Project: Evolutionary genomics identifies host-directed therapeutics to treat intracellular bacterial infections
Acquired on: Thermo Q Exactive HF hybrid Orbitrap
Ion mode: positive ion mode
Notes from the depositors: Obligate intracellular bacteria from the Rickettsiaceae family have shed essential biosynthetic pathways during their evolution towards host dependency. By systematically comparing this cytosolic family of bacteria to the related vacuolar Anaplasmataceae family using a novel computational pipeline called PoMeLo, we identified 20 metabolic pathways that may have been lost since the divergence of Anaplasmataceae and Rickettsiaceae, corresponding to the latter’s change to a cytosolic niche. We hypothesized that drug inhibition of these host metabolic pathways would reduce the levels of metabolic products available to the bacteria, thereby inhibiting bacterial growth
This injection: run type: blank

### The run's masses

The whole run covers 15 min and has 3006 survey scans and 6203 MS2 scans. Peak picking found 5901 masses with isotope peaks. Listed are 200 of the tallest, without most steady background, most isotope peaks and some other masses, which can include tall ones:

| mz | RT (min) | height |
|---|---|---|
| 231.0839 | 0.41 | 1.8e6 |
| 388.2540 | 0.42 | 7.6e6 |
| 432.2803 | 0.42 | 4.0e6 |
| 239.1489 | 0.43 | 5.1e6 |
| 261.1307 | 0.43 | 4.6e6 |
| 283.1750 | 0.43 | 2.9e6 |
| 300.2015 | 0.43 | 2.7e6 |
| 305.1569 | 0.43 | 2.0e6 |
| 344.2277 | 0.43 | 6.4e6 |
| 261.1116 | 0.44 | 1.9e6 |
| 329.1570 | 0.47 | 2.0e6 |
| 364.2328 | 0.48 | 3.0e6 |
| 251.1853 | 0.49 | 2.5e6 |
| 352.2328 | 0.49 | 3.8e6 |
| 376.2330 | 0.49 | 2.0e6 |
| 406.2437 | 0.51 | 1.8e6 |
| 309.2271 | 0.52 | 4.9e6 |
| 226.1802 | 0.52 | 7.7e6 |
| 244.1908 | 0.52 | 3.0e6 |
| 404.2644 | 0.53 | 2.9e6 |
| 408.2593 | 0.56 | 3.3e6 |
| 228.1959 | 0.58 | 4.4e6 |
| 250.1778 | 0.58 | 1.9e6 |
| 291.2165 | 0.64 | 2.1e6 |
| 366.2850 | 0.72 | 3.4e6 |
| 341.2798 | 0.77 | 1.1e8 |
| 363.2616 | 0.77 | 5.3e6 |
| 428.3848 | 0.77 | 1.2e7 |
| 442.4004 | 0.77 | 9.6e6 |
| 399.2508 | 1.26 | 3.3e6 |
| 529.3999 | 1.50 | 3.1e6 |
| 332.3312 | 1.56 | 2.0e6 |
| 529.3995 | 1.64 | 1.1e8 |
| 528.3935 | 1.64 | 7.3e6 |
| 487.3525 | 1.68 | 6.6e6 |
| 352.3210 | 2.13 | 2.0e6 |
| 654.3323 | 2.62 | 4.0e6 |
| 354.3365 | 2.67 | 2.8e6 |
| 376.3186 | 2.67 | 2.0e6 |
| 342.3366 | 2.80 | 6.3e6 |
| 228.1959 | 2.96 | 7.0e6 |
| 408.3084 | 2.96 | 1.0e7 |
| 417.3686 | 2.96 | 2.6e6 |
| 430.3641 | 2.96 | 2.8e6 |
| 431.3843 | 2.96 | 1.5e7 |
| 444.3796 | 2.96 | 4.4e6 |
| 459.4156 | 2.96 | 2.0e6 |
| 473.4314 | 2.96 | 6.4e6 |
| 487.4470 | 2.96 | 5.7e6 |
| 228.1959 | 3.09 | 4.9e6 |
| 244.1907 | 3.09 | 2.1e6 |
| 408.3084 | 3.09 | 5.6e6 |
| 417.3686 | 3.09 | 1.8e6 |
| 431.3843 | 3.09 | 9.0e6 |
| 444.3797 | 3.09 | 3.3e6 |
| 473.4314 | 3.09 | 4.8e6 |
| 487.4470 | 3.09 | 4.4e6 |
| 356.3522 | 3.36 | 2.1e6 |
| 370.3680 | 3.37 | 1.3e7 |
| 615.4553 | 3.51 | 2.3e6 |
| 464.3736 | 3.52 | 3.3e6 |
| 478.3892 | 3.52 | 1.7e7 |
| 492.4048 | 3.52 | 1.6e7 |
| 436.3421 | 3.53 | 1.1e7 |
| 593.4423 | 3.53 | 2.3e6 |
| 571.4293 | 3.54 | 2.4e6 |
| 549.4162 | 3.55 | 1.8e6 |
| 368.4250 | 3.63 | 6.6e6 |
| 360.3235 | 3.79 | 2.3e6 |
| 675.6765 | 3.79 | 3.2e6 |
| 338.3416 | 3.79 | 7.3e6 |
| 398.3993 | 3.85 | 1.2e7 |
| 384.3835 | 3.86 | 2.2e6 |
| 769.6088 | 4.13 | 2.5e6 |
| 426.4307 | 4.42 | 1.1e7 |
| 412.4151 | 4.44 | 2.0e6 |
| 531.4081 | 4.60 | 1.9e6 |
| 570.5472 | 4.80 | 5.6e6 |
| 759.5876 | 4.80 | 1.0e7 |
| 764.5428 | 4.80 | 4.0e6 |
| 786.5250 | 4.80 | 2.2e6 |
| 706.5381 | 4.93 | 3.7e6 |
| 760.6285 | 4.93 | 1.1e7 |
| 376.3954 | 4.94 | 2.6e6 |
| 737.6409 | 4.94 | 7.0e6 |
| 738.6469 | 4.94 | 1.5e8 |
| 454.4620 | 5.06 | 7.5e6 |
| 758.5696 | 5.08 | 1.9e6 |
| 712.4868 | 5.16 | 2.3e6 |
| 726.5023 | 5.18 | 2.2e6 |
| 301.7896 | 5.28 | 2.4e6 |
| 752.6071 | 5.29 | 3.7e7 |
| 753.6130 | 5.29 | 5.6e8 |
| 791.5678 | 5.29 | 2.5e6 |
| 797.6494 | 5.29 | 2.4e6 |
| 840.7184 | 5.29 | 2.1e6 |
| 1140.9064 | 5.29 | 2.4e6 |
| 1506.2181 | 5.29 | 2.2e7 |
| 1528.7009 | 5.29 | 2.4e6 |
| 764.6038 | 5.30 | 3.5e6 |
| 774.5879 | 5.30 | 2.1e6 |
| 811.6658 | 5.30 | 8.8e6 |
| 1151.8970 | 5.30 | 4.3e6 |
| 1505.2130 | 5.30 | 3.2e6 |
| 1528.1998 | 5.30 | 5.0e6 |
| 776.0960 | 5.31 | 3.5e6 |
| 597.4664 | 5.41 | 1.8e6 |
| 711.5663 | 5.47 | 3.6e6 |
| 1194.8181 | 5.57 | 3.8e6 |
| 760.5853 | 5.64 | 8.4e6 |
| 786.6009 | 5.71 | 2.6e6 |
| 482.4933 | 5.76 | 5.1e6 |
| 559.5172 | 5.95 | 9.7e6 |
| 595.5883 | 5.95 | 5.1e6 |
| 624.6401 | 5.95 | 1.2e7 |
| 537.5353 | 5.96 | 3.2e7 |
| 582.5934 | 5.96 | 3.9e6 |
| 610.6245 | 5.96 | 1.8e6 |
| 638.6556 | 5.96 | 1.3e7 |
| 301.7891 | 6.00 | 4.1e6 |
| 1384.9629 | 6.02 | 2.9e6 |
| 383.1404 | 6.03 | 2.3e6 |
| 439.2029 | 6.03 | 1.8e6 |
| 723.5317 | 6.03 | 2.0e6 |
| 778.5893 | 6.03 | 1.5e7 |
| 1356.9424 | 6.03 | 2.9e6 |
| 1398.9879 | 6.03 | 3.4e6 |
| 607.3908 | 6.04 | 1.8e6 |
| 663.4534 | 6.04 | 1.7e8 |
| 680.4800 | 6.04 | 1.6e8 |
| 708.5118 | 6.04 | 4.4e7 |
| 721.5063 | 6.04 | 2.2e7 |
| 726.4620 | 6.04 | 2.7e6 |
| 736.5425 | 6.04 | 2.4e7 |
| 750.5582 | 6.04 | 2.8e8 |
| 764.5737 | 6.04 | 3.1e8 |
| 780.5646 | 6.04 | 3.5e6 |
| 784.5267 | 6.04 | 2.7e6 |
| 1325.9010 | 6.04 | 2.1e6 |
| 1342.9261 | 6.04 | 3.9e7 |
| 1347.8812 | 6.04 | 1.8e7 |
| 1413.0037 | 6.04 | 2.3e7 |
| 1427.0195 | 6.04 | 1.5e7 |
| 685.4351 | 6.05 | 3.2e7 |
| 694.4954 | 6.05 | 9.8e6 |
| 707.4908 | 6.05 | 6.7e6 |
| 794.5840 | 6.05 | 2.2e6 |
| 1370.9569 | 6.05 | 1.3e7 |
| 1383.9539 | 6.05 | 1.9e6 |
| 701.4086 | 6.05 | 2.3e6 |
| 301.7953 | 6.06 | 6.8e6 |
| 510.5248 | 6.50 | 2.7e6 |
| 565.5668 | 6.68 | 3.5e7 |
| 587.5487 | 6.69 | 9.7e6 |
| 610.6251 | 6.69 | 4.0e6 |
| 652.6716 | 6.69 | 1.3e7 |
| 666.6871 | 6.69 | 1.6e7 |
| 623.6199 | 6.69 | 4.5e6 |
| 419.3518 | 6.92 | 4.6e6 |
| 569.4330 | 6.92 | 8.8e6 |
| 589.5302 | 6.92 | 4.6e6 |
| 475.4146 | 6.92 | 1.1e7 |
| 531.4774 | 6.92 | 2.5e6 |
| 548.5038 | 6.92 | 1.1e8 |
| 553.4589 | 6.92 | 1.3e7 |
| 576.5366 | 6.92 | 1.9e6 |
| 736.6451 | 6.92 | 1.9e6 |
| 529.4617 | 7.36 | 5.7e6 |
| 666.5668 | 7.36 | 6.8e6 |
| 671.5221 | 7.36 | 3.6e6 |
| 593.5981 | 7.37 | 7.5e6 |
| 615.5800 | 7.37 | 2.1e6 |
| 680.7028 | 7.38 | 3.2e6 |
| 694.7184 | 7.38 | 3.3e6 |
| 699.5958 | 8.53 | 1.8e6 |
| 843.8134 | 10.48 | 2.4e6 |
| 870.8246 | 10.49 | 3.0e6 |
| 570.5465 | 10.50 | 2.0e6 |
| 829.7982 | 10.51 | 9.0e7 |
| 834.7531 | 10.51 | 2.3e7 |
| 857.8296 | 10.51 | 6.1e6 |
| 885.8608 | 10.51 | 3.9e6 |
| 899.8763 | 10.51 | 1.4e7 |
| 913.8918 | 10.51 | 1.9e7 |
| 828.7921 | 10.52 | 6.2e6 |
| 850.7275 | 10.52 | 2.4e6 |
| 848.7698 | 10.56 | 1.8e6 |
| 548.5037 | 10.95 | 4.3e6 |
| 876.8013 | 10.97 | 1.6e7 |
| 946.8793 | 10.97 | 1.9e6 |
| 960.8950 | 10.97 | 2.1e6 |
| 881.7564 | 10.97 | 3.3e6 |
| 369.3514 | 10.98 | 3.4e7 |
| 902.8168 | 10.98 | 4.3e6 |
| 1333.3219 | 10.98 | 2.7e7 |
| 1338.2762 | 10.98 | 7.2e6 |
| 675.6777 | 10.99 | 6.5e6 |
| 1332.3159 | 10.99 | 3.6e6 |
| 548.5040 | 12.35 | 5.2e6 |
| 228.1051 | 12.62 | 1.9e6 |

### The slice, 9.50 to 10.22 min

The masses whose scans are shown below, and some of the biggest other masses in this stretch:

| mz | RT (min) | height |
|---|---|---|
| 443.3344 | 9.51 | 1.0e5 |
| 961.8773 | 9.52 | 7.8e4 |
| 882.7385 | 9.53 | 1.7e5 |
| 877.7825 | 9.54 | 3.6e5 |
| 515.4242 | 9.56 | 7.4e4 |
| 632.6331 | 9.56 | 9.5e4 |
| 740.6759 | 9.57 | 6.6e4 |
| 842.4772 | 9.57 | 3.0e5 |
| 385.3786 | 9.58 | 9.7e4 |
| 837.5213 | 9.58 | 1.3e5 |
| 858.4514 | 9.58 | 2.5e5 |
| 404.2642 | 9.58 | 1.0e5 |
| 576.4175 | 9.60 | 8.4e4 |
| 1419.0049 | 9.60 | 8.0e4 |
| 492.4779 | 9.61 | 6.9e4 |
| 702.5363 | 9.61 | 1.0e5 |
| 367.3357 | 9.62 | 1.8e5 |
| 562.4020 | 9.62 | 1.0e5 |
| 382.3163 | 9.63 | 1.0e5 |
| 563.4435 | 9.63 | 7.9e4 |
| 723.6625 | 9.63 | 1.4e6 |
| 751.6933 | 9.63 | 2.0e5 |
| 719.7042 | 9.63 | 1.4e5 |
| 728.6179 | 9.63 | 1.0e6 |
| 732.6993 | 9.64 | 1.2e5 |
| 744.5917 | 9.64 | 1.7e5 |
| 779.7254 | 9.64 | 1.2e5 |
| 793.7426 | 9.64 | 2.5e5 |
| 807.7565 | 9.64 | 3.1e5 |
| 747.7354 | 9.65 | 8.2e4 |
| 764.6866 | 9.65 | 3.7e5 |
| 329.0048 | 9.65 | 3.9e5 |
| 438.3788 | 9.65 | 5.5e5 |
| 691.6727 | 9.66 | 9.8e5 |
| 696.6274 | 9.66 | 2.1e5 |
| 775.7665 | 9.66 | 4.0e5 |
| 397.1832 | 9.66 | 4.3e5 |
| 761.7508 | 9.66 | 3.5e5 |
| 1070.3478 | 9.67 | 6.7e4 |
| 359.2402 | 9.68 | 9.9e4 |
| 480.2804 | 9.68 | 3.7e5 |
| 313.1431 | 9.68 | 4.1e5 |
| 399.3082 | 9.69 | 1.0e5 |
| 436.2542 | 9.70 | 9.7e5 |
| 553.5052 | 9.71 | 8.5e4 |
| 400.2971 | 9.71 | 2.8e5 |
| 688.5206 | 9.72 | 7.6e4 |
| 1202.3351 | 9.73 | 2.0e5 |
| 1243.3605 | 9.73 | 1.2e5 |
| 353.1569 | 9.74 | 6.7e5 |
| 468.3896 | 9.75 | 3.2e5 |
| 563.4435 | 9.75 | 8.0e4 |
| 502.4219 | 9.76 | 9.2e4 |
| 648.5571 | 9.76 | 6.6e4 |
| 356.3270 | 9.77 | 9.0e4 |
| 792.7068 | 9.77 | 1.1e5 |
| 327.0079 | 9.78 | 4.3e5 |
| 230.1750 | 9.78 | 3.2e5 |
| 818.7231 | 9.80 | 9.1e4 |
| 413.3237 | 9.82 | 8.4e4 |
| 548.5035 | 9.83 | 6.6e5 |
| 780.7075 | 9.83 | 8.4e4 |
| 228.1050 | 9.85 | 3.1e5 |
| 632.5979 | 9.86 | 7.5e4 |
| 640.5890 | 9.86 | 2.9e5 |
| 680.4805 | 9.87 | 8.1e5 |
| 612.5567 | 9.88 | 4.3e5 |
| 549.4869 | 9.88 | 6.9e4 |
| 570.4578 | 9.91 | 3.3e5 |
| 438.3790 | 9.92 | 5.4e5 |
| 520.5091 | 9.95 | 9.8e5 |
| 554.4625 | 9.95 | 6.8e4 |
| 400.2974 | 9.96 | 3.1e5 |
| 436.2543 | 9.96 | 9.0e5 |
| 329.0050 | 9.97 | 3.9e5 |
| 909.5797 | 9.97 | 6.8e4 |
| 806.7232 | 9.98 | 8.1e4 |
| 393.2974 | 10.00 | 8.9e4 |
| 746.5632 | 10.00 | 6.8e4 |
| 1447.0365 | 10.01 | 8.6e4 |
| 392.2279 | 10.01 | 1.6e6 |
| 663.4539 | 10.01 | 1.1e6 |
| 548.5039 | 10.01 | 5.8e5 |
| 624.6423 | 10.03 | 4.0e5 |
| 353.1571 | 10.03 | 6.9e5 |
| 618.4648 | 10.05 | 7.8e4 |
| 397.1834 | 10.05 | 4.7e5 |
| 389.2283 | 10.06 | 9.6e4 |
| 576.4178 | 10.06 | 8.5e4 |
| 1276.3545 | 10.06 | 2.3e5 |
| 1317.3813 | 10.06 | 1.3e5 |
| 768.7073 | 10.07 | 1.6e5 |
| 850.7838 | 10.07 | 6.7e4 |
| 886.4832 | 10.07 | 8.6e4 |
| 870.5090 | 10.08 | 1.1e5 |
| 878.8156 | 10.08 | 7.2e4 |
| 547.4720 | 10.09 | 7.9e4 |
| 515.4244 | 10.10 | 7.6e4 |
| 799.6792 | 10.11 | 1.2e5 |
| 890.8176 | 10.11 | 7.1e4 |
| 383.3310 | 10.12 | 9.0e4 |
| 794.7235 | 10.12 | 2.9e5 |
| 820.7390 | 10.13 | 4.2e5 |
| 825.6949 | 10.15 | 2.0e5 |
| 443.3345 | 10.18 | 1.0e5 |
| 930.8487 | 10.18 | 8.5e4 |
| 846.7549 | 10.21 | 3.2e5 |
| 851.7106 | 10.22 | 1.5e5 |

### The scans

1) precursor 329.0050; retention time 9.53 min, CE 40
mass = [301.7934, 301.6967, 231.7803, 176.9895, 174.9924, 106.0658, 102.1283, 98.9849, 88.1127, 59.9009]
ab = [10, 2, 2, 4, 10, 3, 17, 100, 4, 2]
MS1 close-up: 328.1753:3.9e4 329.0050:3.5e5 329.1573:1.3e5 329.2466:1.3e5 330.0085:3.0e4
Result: Best ion formula, uncertain: C9H19Cl3O4P+. Confidence 0.86. Likely class: Organic phosphoric acids and derivatives. What was isolated is the M+2 isotope of that ion.

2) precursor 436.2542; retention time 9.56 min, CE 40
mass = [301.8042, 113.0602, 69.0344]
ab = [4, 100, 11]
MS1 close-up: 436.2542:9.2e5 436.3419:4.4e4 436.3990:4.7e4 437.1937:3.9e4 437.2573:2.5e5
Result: [M+NH4]+ of C20H34O9; best candidate, uncertain: C=C(C)C(=O)OCCOCCOCCOCCOCCOCCOC(=O)C(=C)C. Confidence 0.68. Likely class: Carboxylic acids and derivatives.
Possible structures for C20H34O9 [M+NH4]+ (probability):
  C=C(C)C(=O)OCCOCCOCCOCCOCCOCCOC(=O)C(=C)C (0.68)
  other (0.32)
Assigned peaks:
  69.0344 = C4H5O+
  113.0602 = C6H9O2+

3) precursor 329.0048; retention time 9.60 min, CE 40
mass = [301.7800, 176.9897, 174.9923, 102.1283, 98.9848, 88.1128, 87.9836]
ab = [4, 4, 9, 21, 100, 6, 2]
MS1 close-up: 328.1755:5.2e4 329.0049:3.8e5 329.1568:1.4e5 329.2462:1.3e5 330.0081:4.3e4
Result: Best ion formula, uncertain: C9H19Cl3O4P+. What was isolated is the M+2 isotope of that ion. Confidence 0.77.

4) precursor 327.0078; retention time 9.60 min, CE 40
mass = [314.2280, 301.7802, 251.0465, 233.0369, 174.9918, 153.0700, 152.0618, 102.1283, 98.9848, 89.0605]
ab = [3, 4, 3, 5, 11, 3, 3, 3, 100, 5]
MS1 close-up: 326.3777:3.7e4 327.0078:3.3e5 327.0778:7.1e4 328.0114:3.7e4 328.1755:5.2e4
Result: Best ion formula, uncertain: C9H19Cl3O4P+. Confidence 0.88. Likely class: Organic phosphoric acids and derivatives.

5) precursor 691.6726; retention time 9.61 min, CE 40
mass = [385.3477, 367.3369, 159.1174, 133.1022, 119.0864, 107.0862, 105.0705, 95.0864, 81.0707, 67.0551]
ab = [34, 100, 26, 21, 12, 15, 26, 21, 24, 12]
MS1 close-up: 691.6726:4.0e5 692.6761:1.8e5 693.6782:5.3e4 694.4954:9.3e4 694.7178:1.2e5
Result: Fragments with one fitting formula: 159.1174 C12H15+, 133.1022 C10H13+, 119.0864 C9H11+, 107.0862 C8H11+, 105.0705 C8H9+, 95.0864 C7H11+, 81.0707 C6H9+, 67.0551 C5H7+.

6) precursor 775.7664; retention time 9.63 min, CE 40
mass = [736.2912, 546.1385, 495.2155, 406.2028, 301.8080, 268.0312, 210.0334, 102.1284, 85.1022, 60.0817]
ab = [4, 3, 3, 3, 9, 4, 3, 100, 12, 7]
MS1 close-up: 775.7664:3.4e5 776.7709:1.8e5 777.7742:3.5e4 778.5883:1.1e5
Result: Fragments with one fitting formula: 102.1284 C6H16N+, 85.1022 C6H13+.

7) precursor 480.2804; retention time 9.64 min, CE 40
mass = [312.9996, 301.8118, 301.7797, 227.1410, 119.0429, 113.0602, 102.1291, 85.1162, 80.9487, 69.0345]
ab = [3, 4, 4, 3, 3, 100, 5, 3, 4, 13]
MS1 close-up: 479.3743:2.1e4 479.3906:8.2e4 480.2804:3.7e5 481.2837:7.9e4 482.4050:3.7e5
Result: [M+NH4]+ of C22H38O10; best candidate, uncertain: C=C(C)C(=O)OCCOCCOCCOCCOCCOCCOCCOC(=O)C(=C)C. Confidence 0.54. Likely class: Carboxylic acids and derivatives.
Possible structures for C22H38O10 [M+NH4]+ (probability):
  C=C(C)C(=O)OCCOCCOCCOCCOCCOCCOCCOC(=O)C(=C)C (0.54)
  other (0.46)
Assigned peaks:
  69.0345 = C4H5O+
  113.0602 = C6H9O2+

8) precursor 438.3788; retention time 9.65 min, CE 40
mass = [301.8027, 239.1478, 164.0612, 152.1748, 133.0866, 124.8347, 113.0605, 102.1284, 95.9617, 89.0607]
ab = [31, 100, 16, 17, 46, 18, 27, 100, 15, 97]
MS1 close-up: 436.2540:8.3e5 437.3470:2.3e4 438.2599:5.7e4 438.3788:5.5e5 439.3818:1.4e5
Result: The ion is C23H52NO6+. Confidence 0.94. Likely class: Organooxygen compounds. This scan alone may not settle the call.
Assigned peaks:
  113.0605 = C6H9O2+

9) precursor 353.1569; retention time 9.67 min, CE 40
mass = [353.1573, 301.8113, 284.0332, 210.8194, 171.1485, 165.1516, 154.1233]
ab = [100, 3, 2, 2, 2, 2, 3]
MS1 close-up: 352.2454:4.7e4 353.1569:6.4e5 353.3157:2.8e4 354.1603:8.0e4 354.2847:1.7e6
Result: The ion is C16H26NaO7+. Another ion of the same compound would help confirm this.

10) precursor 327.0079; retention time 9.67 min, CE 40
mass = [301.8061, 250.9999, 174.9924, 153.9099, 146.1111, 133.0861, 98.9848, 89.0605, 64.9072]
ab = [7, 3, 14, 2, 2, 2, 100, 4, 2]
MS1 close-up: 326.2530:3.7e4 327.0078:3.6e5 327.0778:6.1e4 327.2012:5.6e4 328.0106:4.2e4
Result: Best ion formula, uncertain: C9H19Cl3O4P+. Confidence 0.80.
Possible structures for C9H18Cl3O4P [M+H]+ (probability):
  Tris(2-chloropropyl) phosphate, CC(Cl)COP(=O)(OCC(C)Cl)OCC(C)Cl (0.19)
  Tris(1-chloro-2-propyl)phosphate, CC(CCl)OP(=O)(OC(C)CCl)OC(C)CCl (0.17)
  bis(1-chloropropan-2-yl) 2-chloropropyl phosphate, CC(Cl)COP(=O)(OC(C)CCl)OC(C)CCl (0.06)
  1-chloropropan-2-yl bis(2-chloropropyl) phosphate, CC(Cl)COP(=O)(OCC(C)Cl)OC(C)CCl (0.04)
  Tris(3-chloropropyl) phosphate, O=P(OCCCCl)(OCCCCl)OCCCCl (0.04)
  other (0.50)
Assigned peaks:
  174.9924 = C3H9ClO4P+

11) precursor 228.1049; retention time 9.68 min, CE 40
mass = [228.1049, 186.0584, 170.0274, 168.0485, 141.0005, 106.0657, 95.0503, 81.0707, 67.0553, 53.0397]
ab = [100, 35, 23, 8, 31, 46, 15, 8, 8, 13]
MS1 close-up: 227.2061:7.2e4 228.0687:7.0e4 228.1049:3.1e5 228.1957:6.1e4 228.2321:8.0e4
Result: Likely metal adduct ion. Confidence 0.63.

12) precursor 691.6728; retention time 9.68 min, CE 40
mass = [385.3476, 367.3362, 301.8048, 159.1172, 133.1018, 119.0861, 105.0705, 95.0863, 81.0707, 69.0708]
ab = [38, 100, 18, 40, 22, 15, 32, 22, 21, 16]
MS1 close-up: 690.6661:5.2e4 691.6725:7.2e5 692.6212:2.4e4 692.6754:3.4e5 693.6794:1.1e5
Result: Fragments with one fitting formula: 133.1018 C10H13+, 119.0861 C9H11+, 105.0705 C8H9+, 95.0863 C7H11+, 81.0707 C6H9+.

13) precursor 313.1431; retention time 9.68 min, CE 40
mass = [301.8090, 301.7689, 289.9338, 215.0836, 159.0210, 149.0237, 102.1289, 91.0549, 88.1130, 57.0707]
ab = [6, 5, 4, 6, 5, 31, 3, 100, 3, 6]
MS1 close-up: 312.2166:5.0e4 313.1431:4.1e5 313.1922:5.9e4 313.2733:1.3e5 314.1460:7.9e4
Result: [M+H]+ of C19H20O4; probably Benzyl butyl phthalate, CCCCOC(=O)c1ccccc1C(=O)OCc1ccccc1 or a near isomer. Confidence 0.81. Likely class: Benzene and substituted derivatives.
Assigned peaks:
  57.0707 = C4H9+
  91.0549 = C7H7+
  149.0237 = C8H5O3+

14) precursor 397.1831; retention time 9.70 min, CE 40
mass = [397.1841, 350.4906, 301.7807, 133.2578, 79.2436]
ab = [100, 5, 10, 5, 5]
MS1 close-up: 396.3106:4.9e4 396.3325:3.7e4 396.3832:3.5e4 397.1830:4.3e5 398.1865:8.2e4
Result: The ion is C18H30NaO8+. Another ion of the same compound would help confirm this.

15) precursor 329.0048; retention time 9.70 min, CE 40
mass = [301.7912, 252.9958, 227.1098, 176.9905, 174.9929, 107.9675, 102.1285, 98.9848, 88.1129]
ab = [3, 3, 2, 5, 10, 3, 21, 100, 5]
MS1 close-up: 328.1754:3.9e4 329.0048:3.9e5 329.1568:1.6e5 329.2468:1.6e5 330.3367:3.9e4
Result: Best ion formula, uncertain: C9H19Cl3O4P+. What was isolated is the M+2 isotope of that ion. Confidence 0.78.

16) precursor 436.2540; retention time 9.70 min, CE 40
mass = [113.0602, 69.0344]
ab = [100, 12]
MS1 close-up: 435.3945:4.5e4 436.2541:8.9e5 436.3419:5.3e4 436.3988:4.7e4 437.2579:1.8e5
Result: Best ion formula, uncertain: C20H38NO9+. Confidence 0.72.
Possible structures for C20H34O9 [M+NH4]+ (probability):
  C=C(C)C(=O)OCCOCCOCCOCCOCCOCCOC(=O)C(=C)C (0.20)
  other (0.80)
Assigned peaks:
  69.0344 = C4H5O+
  113.0602 = C6H9O2+

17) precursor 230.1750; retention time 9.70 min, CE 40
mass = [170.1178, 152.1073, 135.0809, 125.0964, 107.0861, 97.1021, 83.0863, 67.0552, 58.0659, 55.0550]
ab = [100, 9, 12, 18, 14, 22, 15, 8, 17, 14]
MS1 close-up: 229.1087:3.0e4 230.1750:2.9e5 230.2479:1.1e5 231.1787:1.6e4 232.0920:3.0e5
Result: C12H24NO3+; most likely C12H23NO3 as [M+H]+. No structure assigned. Confidence 0.78. Likely class: Fatty Acyls.
Assigned peaks:
  55.0550 = C4H7+
  58.0659 = C3H8N+
  67.0552 = C5H7+
  83.0863 = C6H11+
  97.1021 = C7H13+
  107.0861 = C8H11+
  125.0964 = C8H13O+
  135.0809 = C9H11O+
  152.1073 = C9H14NO+
  170.1178 = C9H16NO2+

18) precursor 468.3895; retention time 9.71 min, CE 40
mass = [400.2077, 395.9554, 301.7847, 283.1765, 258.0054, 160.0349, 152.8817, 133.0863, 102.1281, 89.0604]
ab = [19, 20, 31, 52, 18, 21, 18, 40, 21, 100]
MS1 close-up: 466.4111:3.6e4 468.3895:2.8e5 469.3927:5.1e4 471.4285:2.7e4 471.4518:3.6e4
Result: Best ion formula, uncertain: C24H54NO7+. Confidence 0.51.
Assigned peaks:
  283.1765 = C12H27O7+

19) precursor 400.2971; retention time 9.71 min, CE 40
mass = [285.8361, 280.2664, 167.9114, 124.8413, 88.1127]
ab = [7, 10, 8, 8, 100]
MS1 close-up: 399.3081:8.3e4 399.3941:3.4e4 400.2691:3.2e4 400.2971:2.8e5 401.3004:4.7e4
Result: Fragments with one fitting formula: 88.1127 C5H14N+. Tentative formulas, best first: C22H43NO3P+, score 0.14.

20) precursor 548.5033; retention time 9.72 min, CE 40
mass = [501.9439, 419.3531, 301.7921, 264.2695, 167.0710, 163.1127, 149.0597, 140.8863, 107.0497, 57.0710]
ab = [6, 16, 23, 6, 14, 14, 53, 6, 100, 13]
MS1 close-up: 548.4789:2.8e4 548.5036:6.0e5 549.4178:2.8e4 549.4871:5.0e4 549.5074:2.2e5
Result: [M+NH4]+ of C35H62O3; probably Irganox 1076, CCCCCCCCCCCCCCCCCCOC(=O)CCc1cc(C(C)(C)C)c(O)c(C(C)(C)C)c1 or a near isomer. Confidence 0.79. Likely class: Fatty Acyls.
Assigned peaks:
  57.0710 = C4H9+
  107.0497 = C7H7O+
  149.0597 = C9H9O2+
  163.1127 = C11H15O+
  167.0710 = C9H11O3+
  264.2695 = C18H34N+

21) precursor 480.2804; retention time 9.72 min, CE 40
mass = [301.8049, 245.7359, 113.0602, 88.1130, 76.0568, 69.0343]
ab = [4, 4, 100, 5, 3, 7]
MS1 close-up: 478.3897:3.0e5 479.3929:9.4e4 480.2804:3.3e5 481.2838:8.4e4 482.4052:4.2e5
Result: [M+NH4]+ of C22H38O10; best candidate, uncertain: C=C(C)C(=O)OCCOCCOCCOCCOCCOCCOCCOC(=O)C(=C)C. Confidence 0.55. Likely class: Carboxylic acids and derivatives.
Possible structures for C22H38O10 [M+NH4]+ (probability):
  C=C(C)C(=O)OCCOCCOCCOCCOCCOCCOCCOC(=O)C(=C)C (0.55)
  other (0.45)
Assigned peaks:
  69.0343 = C4H5O+
  113.0602 = C6H9O2+

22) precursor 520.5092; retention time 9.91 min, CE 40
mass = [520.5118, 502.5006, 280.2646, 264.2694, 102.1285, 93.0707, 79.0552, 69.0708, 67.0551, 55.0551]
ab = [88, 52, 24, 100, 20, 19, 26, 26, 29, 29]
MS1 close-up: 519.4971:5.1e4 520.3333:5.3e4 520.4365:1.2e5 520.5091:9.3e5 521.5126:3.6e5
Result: The ion is C34H66NO2+. Confidence 0.99.
Assigned peaks:
  55.0551 = C4H7+
  67.0551 = C5H7+
  69.0708 = C5H9+
  79.0552 = C6H7+
  93.0707 = C7H9+
  102.1285 = C6H16N+
  264.2694 = C18H34N+
  280.2646 = C18H34NO+
  502.5006 = C34H64NO+
  520.5118 = precursor

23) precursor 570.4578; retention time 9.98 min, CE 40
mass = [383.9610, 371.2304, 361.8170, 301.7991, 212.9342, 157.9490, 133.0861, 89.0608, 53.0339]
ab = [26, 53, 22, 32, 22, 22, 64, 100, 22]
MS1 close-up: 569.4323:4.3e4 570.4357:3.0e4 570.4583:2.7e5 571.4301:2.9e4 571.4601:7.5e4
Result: C29H64NO9+; most likely C29H60O9 as [M+NH4]+. No structure assigned. Confidence 0.90. Likely class: Organooxygen compounds. This scan alone may not settle the call.
Possible structures for C29H60O9 [M+NH4]+ (probability):
  CCCCCCCCCCCC(C)OCCOCCOCCOCCOCCOCCOCCOCCO (0.23)
  CCCCCCCCCCCCCOCCOCCOCCOCCOCCOCCOCCOCCO (0.13)
  CCCCCCCCCCC(CC)OCCOCCOCCOCCOCCOCCOCCOCCO (in silico) (0.03)
  CCCCCCC(CCCCCC)OCCOCCOCCOCCOCCOCCOCCOCCO (in silico) (0.03)
  other (0.58)
Assigned peaks:
  89.0608 = C4H9O2+
  133.0861 = C6H13O3+
  371.2304 = C16H35O9+

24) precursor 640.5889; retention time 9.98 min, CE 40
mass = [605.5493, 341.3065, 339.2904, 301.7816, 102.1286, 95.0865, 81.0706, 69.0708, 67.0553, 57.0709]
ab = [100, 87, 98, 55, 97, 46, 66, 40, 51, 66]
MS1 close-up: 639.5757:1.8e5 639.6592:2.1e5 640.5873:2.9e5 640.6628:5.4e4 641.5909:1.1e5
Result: The ion is C39H78NO5+. Confidence 0.99. Likely class: Glycerolipids.
Assigned peaks:
  57.0709 = C4H9+
  67.0553 = C5H7+
  69.0708 = C5H9+
  81.0706 = C6H9+
  95.0865 = C7H11+
  341.3065 = C21H41O3+

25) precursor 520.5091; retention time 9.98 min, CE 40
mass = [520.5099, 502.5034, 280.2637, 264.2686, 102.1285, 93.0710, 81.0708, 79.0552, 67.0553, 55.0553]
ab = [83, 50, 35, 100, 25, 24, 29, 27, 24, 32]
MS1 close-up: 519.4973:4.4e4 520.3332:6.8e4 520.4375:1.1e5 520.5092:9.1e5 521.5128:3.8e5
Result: The ion is C34H66NO2+. Confidence 0.99.
Assigned peaks:
  55.0553 = C4H7+
  67.0553 = C5H7+
  79.0552 = C6H7+
  81.0708 = C6H9+
  93.0710 = C7H9+
  102.1285 = C6H16N+
  520.5099 = precursor

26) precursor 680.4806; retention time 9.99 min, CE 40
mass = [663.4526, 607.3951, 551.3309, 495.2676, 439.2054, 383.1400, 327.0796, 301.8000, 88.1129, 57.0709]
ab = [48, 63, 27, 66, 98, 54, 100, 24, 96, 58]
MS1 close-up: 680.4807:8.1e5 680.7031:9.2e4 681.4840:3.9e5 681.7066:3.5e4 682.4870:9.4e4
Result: Best ion formula, uncertain: C42H67NO4P+. Confidence 0.55.
Assigned peaks:
  57.0709 = C4H9+
  327.0796 = C18H16O4P+
  439.2054 = C26H32O4P+
  495.2676 = C30H40O4P+
  551.3309 = C34H48O4P+
  607.3951 = C38H56O4P+

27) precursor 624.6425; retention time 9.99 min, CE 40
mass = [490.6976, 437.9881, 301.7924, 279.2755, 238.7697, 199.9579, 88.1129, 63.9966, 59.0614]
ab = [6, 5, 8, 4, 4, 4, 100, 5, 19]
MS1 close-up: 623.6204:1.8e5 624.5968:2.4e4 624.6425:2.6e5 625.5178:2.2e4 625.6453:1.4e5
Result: Fragments with one fitting formula: 88.1129 C5H14N+. Tentative formulas, best first: C44H82N+, score 0.14.

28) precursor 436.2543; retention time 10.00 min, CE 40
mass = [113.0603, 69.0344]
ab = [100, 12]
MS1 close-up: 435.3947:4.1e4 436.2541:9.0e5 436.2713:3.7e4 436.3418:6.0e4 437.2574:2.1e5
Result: Best ion formula, uncertain: C20H38NO9+. Confidence 0.64.
Possible structures for C20H34O9 [M+NH4]+ (probability):
  C=C(C)C(=O)OCCOCCOCCOCCOCCOCCOC(=O)C(=C)C (0.28)
  other (0.72)
Assigned peaks:
  69.0344 = C4H5O+
  113.0603 = C6H9O2+

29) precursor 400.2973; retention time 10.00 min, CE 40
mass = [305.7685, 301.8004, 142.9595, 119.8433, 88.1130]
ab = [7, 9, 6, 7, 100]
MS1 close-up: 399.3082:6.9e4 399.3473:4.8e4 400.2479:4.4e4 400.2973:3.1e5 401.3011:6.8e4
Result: Fragments with one fitting formula: 88.1130 C5H14N+. Tentative formulas, best first: C22H43NO3P+, score 0.40.

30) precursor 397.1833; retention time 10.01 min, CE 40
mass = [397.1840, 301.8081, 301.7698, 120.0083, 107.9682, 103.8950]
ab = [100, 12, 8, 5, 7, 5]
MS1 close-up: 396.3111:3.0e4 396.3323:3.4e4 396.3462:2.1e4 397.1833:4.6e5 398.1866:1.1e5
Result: The ion is C18H30NaO8+. Another ion of the same compound would help confirm this.

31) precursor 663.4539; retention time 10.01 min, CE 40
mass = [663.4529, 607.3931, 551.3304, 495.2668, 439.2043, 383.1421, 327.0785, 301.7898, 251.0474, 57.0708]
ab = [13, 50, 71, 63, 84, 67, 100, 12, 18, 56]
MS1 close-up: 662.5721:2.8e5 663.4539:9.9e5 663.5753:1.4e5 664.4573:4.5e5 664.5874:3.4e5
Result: No confident match or formula.

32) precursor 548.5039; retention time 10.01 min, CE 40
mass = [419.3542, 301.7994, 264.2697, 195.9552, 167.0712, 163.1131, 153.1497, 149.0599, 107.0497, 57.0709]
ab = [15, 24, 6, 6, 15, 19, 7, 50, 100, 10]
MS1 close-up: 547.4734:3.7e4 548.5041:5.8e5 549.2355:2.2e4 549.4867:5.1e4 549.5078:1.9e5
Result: [M+NH4]+ of C35H62O3; probably Irganox 1076, CCCCCCCCCCCCCCCCCCOC(=O)CCc1cc(C(C)(C)C)c(O)c(C(C)(C)C)c1 or a near isomer. Confidence 0.78. Likely class: Fatty Acyls.
Assigned peaks:
  57.0709 = C4H9+
  107.0497 = C7H7O+
  149.0599 = C9H9O2+
  163.1131 = C11H15O+
  167.0712 = C9H11O3+
  264.2697 = C18H34N+
  419.3542 = C27H47O3+

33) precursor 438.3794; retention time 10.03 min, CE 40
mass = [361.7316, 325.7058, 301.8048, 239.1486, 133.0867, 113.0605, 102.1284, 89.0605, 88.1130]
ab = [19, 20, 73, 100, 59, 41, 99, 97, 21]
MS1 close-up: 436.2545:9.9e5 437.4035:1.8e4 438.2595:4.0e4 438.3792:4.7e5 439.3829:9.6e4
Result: Best ion formula, uncertain: C23H52NO6+. Confidence 0.75. Likely class: Organooxygen compounds.
Assigned peaks:
  113.0605 = C6H9O2+

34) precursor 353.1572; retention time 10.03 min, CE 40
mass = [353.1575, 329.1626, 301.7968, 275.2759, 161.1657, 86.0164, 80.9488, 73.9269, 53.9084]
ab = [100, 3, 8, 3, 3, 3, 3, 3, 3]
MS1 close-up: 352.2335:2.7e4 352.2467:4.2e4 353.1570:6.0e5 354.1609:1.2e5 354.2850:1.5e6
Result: The ion is C16H26NaO7+. Another ion of the same compound would help confirm this.

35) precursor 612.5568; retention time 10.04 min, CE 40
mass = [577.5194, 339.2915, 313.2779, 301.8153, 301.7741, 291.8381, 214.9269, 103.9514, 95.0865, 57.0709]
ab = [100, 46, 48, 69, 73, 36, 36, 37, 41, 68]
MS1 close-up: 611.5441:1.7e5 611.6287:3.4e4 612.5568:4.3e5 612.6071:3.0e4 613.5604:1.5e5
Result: The ion is C37H74NO5+.

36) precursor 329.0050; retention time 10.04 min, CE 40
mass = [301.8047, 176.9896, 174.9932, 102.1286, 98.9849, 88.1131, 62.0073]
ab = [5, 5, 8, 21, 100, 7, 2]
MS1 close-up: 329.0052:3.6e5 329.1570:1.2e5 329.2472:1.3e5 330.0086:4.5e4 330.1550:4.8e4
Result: Best ion formula, uncertain: C9H19Cl3O4P+. What was isolated is the M+2 isotope of that ion. Confidence 0.78.

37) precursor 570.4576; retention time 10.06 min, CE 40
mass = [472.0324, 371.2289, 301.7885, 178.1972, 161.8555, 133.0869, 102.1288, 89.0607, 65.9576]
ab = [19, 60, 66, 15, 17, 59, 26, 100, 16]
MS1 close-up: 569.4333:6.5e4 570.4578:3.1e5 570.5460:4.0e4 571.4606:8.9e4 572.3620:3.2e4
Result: Best ion formula, uncertain: C29H64NO9+. Confidence 0.57.
Assigned peaks:
  89.0607 = C4H9O2+
  133.0869 = C6H13O3+
  371.2289 = C16H35O9+

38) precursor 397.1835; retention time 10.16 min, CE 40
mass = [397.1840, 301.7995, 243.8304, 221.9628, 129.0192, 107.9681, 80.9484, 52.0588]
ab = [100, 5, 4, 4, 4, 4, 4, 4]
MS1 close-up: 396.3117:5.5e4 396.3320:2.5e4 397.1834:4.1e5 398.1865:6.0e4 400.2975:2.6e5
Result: The ion is C18H30NaO8+. Another ion of the same compound would help confirm this.

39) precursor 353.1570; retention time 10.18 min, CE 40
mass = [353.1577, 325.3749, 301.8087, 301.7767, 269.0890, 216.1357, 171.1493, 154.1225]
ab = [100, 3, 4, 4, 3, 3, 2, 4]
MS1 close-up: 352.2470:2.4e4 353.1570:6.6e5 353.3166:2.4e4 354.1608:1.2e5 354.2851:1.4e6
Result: The ion is C16H26NaO7+. Another ion of the same compound would help confirm this.

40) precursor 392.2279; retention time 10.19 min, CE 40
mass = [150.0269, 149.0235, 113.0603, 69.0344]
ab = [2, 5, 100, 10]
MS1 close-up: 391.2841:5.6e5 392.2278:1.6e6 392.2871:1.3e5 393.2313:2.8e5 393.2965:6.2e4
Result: [M+NH4]+ of C18H30O8; best candidate, uncertain: C=C(C)C(=O)OCCOCCOCCOCCOCCOC(=O)C(=C)C. Confidence 0.68.
Possible structures for C18H30O8 [M+NH4]+ (probability):
  C=C(C)C(=O)OCCOCCOCCOCCOCCOC(=O)C(=C)C (0.68)
  other (0.32)
Assigned peaks:
  69.0344 = C4H5O+
  113.0603 = C6H9O2+
  149.0235 = C8H5O3+

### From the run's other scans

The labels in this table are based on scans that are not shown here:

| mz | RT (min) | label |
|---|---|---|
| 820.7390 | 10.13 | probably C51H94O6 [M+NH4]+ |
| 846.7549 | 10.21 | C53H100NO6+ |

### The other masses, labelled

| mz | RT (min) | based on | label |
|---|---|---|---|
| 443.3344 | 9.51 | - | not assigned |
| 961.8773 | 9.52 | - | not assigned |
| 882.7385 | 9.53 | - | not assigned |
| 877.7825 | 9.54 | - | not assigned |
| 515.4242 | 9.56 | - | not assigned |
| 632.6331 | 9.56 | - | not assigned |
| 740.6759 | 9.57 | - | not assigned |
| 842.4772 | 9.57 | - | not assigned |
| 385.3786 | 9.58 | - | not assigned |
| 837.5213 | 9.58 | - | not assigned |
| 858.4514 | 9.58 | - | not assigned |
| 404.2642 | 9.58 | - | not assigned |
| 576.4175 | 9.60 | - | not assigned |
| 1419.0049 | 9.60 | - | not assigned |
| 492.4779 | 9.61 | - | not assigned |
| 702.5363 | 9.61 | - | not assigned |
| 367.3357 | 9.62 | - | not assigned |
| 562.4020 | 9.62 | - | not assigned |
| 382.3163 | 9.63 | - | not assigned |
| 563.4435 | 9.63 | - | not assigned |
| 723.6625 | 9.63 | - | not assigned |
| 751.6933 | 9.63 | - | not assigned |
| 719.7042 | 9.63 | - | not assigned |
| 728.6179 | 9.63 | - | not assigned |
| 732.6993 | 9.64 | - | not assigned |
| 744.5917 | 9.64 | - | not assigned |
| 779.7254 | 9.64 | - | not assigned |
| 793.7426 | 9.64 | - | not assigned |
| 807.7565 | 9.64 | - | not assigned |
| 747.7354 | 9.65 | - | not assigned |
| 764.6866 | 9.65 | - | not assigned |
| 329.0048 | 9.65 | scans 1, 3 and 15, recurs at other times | perhaps an isotope peak of C9H19Cl3O4P+ (perhaps background, or a peak's tail) |
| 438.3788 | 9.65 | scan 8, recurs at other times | probably C23H52NO6+ (perhaps background, or a peak's tail) |
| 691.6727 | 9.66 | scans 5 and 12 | not assigned |
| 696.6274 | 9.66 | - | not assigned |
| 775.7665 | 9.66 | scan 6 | not assigned |
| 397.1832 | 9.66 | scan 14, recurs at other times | probably C18H30NaO8+ (perhaps background, or a peak's tail) |
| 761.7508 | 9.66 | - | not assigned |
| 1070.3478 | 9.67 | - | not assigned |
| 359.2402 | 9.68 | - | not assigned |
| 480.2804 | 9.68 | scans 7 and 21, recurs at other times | tentatively C=C(C)C(=O)OCCOCCOCCOCCOCCOCCOCCOC(=O)C(=C)C, C22H38O10 [M+NH4]+, usually a lab contaminant (perhaps background, or a peak's tail) |
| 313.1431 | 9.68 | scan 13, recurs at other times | likely Benzyl butyl phthalate or an isomer, C19H20O4 [M+H]+, usually a lab contaminant (perhaps background, or a peak's tail) |
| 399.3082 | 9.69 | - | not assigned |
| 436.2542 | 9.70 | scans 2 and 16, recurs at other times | tentatively C=C(C)C(=O)OCCOCCOCCOCCOCCOCCOC(=O)C(=C)C, C20H34O9 [M+NH4]+, usually a lab contaminant (perhaps background, or a peak's tail) |
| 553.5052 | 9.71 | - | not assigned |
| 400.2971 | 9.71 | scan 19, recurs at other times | not assigned (perhaps background, or a peak's tail) |
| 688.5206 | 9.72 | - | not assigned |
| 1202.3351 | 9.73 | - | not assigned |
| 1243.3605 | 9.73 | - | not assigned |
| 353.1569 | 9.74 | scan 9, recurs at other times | probably C16H26NaO7+ (perhaps background, or a peak's tail) |
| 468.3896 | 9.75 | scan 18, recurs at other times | tentatively C24H54NO7+ (perhaps background, or a peak's tail) |
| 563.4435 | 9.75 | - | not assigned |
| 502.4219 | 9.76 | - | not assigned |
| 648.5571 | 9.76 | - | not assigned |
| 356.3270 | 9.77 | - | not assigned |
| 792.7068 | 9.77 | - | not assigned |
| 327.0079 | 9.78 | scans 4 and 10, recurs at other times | tentatively C9H19Cl3O4P+ (perhaps background, or a peak's tail) |
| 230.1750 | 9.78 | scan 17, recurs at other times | probably C12H23NO3 [M+H]+ (perhaps background, or a peak's tail) |
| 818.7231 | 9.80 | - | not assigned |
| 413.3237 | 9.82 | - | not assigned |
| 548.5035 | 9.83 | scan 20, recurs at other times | likely Irganox 1076 or an isomer, C35H62O3 [M+NH4]+, usually a lab contaminant (perhaps background, or a peak's tail) |
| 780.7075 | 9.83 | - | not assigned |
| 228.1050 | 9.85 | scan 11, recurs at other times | probably a metal adduct ion (perhaps background, or a peak's tail) |
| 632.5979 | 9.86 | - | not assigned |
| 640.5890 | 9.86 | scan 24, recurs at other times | C39H78NO5+ (perhaps background, or a peak's tail) |
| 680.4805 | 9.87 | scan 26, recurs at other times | tentatively C42H67NO4P+ (perhaps background, or a peak's tail) |
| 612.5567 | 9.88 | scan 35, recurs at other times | probably C37H74NO5+ (perhaps background, or a peak's tail) |
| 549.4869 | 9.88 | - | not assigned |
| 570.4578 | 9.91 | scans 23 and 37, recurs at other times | probably C29H60O9 [M+NH4]+ (perhaps background, or a peak's tail) |
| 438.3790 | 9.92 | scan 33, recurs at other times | tentatively C23H52NO6+ (perhaps background, or a peak's tail) |
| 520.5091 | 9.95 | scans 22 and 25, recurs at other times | C34H66NO2+ (perhaps background, or a peak's tail) |
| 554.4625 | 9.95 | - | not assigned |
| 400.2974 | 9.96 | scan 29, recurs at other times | not assigned (perhaps background, or a peak's tail) |
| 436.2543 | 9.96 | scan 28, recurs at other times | tentatively C20H38NO9+ (perhaps background, or a peak's tail) |
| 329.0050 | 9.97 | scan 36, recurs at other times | perhaps an isotope peak of C9H19Cl3O4P+ (perhaps background, or a peak's tail) |
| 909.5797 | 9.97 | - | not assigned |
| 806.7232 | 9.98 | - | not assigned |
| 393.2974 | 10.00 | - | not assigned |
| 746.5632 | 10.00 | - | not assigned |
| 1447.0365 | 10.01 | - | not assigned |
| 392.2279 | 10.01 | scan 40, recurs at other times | tentatively C=C(C)C(=O)OCCOCCOCCOCCOCCOC(=O)C(=C)C, C18H30O8 [M+NH4]+, usually a lab contaminant (perhaps background, or a peak's tail) |
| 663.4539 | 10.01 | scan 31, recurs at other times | not assigned (perhaps background, or a peak's tail) |
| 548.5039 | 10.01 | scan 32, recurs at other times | likely Irganox 1076 or an isomer, C35H62O3 [M+NH4]+, usually a lab contaminant (perhaps background, or a peak's tail) |
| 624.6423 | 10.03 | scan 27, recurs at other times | not assigned (perhaps background, or a peak's tail) |
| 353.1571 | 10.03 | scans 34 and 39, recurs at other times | probably C16H26NaO7+ (perhaps background, or a peak's tail) |
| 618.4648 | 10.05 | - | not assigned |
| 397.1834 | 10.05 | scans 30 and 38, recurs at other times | probably C18H30NaO8+ (perhaps background, or a peak's tail) |
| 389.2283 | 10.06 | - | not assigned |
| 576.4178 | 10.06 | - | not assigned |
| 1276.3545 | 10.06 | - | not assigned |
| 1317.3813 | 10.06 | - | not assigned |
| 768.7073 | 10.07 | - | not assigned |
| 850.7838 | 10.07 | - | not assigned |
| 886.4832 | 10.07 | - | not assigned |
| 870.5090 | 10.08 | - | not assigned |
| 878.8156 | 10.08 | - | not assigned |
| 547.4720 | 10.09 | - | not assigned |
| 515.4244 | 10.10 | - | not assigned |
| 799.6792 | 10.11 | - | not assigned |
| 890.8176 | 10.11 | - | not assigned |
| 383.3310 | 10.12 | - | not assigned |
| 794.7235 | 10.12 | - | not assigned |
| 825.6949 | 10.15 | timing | probably [M+Na]+ of the molecule that gives 820.7390 (C51H94O6) |
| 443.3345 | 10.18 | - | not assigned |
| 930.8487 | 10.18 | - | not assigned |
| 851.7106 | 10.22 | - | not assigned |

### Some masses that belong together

- At 10.13 min, 2 masses probably come from one molecule, C51H94O6: 820.7390 [M+NH4]+ and 825.6949 [M+Na]+.